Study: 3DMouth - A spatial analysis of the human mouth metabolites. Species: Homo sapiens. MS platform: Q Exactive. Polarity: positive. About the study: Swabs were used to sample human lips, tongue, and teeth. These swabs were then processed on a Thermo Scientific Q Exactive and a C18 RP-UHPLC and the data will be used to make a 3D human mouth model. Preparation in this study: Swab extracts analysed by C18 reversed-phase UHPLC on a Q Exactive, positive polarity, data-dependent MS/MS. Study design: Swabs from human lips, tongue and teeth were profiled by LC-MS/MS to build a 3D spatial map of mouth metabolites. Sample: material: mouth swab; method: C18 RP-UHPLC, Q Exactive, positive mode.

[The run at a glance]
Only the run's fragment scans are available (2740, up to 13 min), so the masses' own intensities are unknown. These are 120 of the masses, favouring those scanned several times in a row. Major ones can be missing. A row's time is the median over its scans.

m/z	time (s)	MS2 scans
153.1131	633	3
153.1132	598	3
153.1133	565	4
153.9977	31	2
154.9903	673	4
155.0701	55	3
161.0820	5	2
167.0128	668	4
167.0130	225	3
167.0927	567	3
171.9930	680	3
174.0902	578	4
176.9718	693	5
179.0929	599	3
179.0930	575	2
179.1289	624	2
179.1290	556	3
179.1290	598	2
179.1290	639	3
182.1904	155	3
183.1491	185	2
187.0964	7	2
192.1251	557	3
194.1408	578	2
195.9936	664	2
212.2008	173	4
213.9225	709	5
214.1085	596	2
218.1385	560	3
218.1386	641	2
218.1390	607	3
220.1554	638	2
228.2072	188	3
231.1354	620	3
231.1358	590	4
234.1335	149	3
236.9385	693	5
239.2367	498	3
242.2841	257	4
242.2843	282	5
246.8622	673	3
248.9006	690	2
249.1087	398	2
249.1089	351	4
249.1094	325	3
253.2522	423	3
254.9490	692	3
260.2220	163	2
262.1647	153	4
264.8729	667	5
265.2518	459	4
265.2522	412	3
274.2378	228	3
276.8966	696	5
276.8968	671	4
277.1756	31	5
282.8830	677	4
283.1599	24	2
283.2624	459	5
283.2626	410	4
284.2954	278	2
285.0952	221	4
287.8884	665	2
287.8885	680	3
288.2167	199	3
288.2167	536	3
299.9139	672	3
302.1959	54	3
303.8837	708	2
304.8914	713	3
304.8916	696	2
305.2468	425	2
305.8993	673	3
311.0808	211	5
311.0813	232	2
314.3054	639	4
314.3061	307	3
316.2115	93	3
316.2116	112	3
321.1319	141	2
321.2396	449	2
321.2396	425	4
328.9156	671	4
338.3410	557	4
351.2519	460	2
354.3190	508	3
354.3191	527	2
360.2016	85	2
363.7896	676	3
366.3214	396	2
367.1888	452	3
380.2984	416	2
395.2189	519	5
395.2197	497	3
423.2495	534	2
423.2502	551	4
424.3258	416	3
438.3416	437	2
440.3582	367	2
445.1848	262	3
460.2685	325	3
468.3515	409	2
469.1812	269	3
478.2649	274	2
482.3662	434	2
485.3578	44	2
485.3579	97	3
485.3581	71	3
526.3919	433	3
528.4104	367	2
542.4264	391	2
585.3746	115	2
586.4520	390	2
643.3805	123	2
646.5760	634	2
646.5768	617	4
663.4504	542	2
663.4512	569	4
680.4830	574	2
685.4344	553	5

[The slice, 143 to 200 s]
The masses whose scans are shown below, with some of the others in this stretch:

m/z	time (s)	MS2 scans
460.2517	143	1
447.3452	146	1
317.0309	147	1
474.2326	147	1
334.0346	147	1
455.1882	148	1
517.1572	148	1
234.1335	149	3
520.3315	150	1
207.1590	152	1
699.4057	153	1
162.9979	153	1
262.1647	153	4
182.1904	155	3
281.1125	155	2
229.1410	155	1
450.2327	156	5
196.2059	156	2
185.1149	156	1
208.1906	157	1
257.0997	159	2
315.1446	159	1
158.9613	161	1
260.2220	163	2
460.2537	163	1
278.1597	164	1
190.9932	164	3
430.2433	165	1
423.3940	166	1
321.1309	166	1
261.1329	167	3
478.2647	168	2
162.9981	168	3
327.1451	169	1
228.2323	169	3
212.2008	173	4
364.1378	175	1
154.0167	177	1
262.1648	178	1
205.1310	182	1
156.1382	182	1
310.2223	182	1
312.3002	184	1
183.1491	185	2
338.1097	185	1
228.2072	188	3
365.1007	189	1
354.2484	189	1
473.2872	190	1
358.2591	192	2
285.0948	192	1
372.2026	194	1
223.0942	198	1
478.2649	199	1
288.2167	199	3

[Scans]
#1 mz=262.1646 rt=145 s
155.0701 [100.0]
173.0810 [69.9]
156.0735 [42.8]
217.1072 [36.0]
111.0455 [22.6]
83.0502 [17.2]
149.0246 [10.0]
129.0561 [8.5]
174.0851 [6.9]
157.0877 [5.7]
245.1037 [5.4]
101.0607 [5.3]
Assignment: Best ion formula, uncertain: C12H24NO5+. A better scan would help confirm this.

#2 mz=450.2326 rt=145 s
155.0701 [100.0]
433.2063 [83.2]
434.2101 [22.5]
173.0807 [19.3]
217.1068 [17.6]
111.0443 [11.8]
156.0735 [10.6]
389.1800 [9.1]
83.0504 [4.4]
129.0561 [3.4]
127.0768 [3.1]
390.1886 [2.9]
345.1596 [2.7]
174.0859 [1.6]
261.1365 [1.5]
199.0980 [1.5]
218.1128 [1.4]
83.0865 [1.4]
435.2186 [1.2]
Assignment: Likely 1,4,7,14,17,20-hexaoxacyclohexacosane-8,13,21,26-tetrone, O=C1CCCCC(=O)OCCOCCOC(=O)CCCCC(=O)OCCOCCO1 (C20H32O10, [M+NH4]+).
Annotated peaks:
83.0504 C5H7O+
111.0443 C6H7O2+
173.0807 C8H13O4+
217.1068 C10H17O5+
389.1800 C18H29O9+ (C2H7NO lost)
433.2063 C20H33O10+ (NH3 lost)
Chance of each structure for C20H32O10 [M+NH4]+:
1,4,7,14,17,20-hexaoxacyclohexacosane-8,13,21,26-tetrone, O=C1CCCCC(=O)OCCOCCOC(=O)CCCCC(=O)OCCOCCO1 0.74
none of these 0.26

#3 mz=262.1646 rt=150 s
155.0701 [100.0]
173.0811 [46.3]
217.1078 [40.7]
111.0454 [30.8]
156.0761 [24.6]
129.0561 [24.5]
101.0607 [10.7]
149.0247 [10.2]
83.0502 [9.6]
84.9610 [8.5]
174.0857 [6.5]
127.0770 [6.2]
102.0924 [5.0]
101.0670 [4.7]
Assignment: Ion C12H24NO5+, likely [M+NH4]+ of C12H20O5; structure open. A better scan would help confirm this.
Annotated peaks:
83.0502 C5H7O+
101.0607 C5H9O2+
111.0454 C6H7O2+
127.0770 C7H11O2+
129.0561 C6H9O3+
173.0811 C8H13O4+ (C4H11NO lost)
217.1078 C10H17O5+ (C2H7N lost)

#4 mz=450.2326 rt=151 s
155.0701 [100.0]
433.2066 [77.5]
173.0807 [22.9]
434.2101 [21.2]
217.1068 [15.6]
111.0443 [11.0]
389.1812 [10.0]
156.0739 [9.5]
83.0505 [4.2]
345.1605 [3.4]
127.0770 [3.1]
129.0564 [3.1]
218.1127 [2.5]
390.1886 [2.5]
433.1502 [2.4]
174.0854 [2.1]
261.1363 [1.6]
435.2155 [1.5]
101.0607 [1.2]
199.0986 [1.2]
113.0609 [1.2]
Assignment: Likely 1,4,7,14,17,20-hexaoxacyclohexacosane-8,13,21,26-tetrone, O=C1CCCCC(=O)OCCOCCOC(=O)CCCCC(=O)OCCOCCO1 (C20H32O10, [M+NH4]+).
Annotated peaks:
83.0505 C5H7O+
111.0443 C6H7O2+
173.0807 C8H13O4+
217.1068 C10H17O5+
389.1812 C18H29O9+ (C2H7NO lost)
433.2066 C20H33O10+ (NH3 lost)
Chance of each structure for C20H32O10 [M+NH4]+:
1,4,7,14,17,20-hexaoxacyclohexacosane-8,13,21,26-tetrone, O=C1CCCCC(=O)OCCOCCOC(=O)CCCCC(=O)OCCOCCO1 0.74
none of these 0.26

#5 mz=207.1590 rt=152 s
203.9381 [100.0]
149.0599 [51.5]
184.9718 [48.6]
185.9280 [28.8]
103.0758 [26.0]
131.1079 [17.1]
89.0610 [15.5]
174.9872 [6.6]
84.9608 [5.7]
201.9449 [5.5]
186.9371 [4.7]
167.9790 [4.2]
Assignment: Best ion formula, uncertain: C10H23O4+. Some main peaks are unassigned, so the spectrum may be mixed.

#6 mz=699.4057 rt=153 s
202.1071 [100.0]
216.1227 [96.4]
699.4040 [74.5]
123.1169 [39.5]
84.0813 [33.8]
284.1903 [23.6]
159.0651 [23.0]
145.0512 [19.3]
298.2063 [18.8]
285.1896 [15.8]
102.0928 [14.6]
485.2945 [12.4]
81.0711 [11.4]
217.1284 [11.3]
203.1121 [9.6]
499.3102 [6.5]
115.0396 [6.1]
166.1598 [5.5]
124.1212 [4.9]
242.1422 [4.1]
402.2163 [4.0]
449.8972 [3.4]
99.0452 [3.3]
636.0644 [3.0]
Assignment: Small ions: 84.0813 C5H10N+, 81.0711 C6H9+. Commonly read as 84.0813 (lysine or pipecolate immonium), though other structures fit.

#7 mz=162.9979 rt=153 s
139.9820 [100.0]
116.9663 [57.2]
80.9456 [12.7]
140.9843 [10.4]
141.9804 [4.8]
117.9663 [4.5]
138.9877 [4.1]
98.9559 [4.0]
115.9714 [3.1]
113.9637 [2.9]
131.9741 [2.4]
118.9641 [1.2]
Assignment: Likely inorganic or metal-containing ion.

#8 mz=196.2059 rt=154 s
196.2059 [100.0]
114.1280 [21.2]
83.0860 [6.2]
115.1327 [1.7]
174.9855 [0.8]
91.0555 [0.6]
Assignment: Likely N,N-Dicyclohexylmethylamine, CN(C1CCCCC1)C1CCCCC1 (C13H25N, [M+H]+). Class: Organonitrogen compounds.
Annotated peaks:
83.0860 C6H11+
114.1280 C7H16N+ (C6H10 lost)
196.2059 C13H26N+ precursor
Chance of each structure for C13H25N [M+H]+:
N,N-Dicyclohexylmethylamine, CN(C1CCCCC1)C1CCCCC1 0.88
N-hept-6-enylcyclohexanamine, C=CCCCCCNC1CCCCC1 0.05
none of these 0.07

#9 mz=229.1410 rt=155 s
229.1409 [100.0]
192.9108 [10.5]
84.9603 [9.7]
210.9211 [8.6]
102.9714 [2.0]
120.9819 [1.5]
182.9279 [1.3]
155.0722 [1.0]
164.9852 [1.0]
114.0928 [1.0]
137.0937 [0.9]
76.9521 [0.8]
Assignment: Likely inorganic or metal-containing ion.

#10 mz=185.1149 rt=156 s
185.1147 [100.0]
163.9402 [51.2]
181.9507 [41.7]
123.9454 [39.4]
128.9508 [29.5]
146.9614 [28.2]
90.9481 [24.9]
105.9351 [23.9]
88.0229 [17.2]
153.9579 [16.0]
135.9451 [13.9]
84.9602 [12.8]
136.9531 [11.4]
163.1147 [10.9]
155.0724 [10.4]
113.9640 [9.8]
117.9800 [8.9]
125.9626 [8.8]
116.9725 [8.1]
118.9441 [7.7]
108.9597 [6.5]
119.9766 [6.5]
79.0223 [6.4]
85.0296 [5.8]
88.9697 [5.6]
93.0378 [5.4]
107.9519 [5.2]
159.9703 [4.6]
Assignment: Not annotated.

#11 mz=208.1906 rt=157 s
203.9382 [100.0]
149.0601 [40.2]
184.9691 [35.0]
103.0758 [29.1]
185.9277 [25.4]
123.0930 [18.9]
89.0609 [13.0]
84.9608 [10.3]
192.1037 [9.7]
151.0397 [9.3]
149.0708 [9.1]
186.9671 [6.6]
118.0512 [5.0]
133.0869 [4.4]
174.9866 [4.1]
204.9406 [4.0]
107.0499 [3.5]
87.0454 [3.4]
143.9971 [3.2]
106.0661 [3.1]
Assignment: Best ion formula, uncertain: C10H26NO3+. Some main peaks are unassigned, so the spectrum may be mixed.

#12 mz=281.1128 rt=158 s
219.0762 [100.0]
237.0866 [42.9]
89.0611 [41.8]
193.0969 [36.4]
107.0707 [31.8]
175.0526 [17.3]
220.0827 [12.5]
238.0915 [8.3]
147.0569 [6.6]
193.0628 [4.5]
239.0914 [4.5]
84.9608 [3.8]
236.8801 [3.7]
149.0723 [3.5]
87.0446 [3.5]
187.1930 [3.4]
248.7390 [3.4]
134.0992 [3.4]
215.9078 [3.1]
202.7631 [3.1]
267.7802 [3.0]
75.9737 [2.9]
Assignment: Tentative formulas, best first: C13H17N2O5+ 0.40. Small ions: 107.0707 C4H11O3+, 89.0611 C4H9O2+. Commonly read as 89.0611 (polyethylene glycol unit), though other structures fit.

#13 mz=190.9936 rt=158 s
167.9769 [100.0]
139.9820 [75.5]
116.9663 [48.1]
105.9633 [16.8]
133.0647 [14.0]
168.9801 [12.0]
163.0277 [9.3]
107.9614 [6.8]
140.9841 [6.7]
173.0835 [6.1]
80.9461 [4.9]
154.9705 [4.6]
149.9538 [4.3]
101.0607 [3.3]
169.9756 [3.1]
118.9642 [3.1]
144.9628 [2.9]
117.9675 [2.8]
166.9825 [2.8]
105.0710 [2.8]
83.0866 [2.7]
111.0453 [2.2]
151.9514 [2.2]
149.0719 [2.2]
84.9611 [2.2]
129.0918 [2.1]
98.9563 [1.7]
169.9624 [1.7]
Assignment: Likely inorganic or metal-containing ion.

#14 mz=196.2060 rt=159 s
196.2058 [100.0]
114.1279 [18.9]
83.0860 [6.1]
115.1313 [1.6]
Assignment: Likely N,N-Dicyclohexylmethylamine, CN(C1CCCCC1)C1CCCCC1 (C13H25N, [M+H]+).
Annotated peaks:
83.0860 C6H11+
114.1279 C7H16N+ (C6H10 lost)
196.2058 C13H26N+ precursor
Chance of each structure for C13H25N [M+H]+:
N,N-Dicyclohexylmethylamine, CN(C1CCCCC1)C1CCCCC1 0.88
N-hept-6-enylcyclohexanamine, C=CCCCCCNC1CCCCC1 0.05
none of these 0.07

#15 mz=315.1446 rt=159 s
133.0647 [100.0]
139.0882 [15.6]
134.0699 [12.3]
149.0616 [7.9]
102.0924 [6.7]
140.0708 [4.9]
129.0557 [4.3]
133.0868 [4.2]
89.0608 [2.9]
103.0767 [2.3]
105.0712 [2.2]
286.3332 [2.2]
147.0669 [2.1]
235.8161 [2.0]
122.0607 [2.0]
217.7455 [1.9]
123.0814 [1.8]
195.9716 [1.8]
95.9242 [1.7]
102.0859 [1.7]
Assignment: Tentative formulas, best first: C16H19N4O3+ 0.30.

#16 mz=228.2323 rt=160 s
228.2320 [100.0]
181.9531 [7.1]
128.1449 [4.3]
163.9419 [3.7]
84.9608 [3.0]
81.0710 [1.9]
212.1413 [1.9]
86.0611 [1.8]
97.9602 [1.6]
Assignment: Best ion formula, uncertain: C14H30NO+. A better scan would help confirm this.

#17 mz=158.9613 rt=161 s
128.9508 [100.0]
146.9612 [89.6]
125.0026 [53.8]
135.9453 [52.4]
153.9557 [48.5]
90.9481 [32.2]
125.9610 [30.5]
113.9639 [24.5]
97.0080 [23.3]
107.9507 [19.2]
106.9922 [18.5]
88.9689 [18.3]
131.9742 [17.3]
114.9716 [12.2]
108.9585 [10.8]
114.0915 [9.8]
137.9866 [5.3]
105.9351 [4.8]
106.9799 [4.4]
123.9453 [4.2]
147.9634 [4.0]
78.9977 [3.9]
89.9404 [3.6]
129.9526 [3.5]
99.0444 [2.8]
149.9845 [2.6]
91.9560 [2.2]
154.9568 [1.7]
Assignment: Likely salt cluster ion.

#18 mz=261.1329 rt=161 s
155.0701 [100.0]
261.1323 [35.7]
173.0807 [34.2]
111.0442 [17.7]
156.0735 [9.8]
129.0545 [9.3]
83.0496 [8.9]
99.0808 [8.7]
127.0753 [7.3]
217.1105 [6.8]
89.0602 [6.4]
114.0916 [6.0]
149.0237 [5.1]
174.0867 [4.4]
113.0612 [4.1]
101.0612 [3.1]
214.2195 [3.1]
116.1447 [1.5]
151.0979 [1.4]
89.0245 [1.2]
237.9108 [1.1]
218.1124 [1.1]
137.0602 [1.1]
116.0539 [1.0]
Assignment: Reads as magnesium adduct ion (MgC12H19N3O2+).

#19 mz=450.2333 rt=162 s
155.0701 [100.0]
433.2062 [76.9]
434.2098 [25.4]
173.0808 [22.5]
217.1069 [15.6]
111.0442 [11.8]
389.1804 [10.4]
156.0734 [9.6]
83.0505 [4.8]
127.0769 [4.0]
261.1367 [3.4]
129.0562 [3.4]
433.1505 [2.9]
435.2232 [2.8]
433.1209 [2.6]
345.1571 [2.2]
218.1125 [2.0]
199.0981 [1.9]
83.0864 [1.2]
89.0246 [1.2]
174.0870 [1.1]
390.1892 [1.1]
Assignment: Likely 1,4,7,14,17,20-hexaoxacyclohexacosane-8,13,21,26-tetrone, O=C1CCCCC(=O)OCCOCCOC(=O)CCCCC(=O)OCCOCCO1 (C20H32O10, [M+NH4]+).
Annotated peaks:
83.0505 C5H7O+
111.0442 C6H7O2+
127.0769 C7H11O2+
173.0808 C8H13O4+
217.1069 C10H17O5+
389.1804 C18H29O9+ (C2H7NO lost)
433.2062 C20H33O10+ (NH3 lost)
Chance of each structure for C20H32O10 [M+NH4]+:
1,4,7,14,17,20-hexaoxacyclohexacosane-8,13,21,26-tetrone, O=C1CCCCC(=O)OCCOCCOC(=O)CCCCC(=O)OCCOCCO1 0.74
none of these 0.26

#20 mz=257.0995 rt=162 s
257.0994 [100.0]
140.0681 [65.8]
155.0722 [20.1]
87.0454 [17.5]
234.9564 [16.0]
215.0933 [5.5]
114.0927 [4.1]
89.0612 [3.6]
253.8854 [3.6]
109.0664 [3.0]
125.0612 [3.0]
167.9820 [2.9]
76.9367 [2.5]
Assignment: Ion formula C10H18NaO6+; adduct and structure open. This ion alone may not settle the call.

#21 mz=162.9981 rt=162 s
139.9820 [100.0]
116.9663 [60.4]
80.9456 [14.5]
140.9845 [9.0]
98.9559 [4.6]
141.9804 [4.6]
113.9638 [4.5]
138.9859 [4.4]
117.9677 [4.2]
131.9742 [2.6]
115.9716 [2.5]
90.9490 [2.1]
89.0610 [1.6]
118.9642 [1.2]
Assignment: Likely inorganic or metal-containing ion.

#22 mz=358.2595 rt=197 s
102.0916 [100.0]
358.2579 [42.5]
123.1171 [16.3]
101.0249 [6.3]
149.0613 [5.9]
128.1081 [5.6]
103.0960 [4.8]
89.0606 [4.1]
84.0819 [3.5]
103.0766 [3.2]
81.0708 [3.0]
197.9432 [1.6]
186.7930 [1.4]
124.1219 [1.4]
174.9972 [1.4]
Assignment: Best ion formula, uncertain: C19H36NO5+.
Annotated peaks:
101.0249 C4H5O3+
102.0916 C5H12NO+
123.1171 C9H15+
128.1081 C7H14NO+
149.0613 C9H9O2+
358.2579 C19H36NO5+ precursor
Chance of each structure for C19H35NO5 [M+H]+:
CCCCOC(=O)CCC(=O)OC1CC(C)(C)N(CCO)C(C)(C)C1 (in silico) 0.12
none of these 0.88

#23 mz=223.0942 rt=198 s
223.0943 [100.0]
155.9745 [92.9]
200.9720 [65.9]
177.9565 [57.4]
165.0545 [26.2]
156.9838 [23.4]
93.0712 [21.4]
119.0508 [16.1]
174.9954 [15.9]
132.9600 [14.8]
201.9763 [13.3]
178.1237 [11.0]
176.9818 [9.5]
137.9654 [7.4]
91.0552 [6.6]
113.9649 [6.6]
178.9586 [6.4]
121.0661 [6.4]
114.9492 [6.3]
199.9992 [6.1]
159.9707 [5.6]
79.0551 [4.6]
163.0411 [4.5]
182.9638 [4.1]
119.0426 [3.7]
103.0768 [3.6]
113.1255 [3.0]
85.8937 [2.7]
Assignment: Best ion formula, uncertain: C10H16NaO4+. This ion alone may not settle the call. Some main peaks are unassigned, so the spectrum may be mixed.

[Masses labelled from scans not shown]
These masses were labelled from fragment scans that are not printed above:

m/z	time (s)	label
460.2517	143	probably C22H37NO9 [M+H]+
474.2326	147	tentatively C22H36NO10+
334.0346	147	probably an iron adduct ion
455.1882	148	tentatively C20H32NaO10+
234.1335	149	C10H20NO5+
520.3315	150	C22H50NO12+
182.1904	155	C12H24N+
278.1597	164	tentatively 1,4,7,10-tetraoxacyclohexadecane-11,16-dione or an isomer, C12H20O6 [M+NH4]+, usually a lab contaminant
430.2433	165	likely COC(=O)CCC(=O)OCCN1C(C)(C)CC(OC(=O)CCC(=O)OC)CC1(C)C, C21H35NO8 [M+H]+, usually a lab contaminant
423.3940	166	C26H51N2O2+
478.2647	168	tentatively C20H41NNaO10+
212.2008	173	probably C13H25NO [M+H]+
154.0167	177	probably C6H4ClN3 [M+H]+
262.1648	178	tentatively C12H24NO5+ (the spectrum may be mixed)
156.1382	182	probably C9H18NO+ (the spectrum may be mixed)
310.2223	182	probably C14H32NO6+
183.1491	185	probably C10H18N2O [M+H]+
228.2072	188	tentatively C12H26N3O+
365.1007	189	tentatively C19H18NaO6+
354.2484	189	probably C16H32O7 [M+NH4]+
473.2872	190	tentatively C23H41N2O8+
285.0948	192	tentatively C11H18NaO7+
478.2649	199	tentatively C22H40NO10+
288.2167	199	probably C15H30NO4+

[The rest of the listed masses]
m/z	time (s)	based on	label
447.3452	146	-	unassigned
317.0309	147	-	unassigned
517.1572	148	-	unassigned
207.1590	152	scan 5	tentatively C10H23O4+ (the spectrum may be mixed)
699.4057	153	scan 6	unassigned
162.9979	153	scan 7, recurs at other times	probably an inorganic or metal-containing ion (perhaps background, or a peak's tail)
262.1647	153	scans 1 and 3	probably C12H20O5 [M+NH4]+
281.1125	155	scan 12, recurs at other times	unassigned (perhaps background, or a peak's tail)
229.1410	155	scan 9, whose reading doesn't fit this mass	unassigned
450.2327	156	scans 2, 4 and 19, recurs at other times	likely 1,4,7,14,17,20-hexaoxacyclohexacosane-8,13,21,26-tetrone, C20H32O10 [M+NH4]+, usually a lab contaminant (perhaps background, or a peak's tail)
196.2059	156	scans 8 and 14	likely N,N-Dicyclohexylmethylamine, C13H25N [M+H]+, usually a lab contaminant
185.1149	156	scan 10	unassigned
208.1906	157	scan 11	tentatively C10H26NO3+ (the spectrum may be mixed)
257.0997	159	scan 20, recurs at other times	probably C10H18NaO6+ (perhaps background, or a peak's tail)
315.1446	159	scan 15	unassigned
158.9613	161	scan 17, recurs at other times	probably a salt cluster ion (perhaps background, or a peak's tail)
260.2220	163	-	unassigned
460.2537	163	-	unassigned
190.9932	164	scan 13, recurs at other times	probably an inorganic or metal-containing ion (perhaps background, or a peak's tail)
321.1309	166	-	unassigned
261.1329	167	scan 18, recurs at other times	probably a magnesium adduct ion (perhaps background, or a peak's tail)
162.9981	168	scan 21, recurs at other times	probably an inorganic or metal-containing ion (perhaps background, or a peak's tail)
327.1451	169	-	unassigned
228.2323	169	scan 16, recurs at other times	tentatively C14H30NO+ (perhaps background, or a peak's tail)
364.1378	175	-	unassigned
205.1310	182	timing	probably [M+Na]+ of the molecule that gives 183.1491 (C10H18N2O)
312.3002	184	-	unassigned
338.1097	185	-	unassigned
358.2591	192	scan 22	tentatively C19H36NO5+
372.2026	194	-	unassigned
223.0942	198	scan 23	tentatively C10H16NaO4+ (the spectrum may be mixed)

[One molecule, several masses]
- At 185 s, 2 masses probably come from one molecule, C10H18N2O: 183.1491 [M+H]+ and 205.1310 [M+Na]+.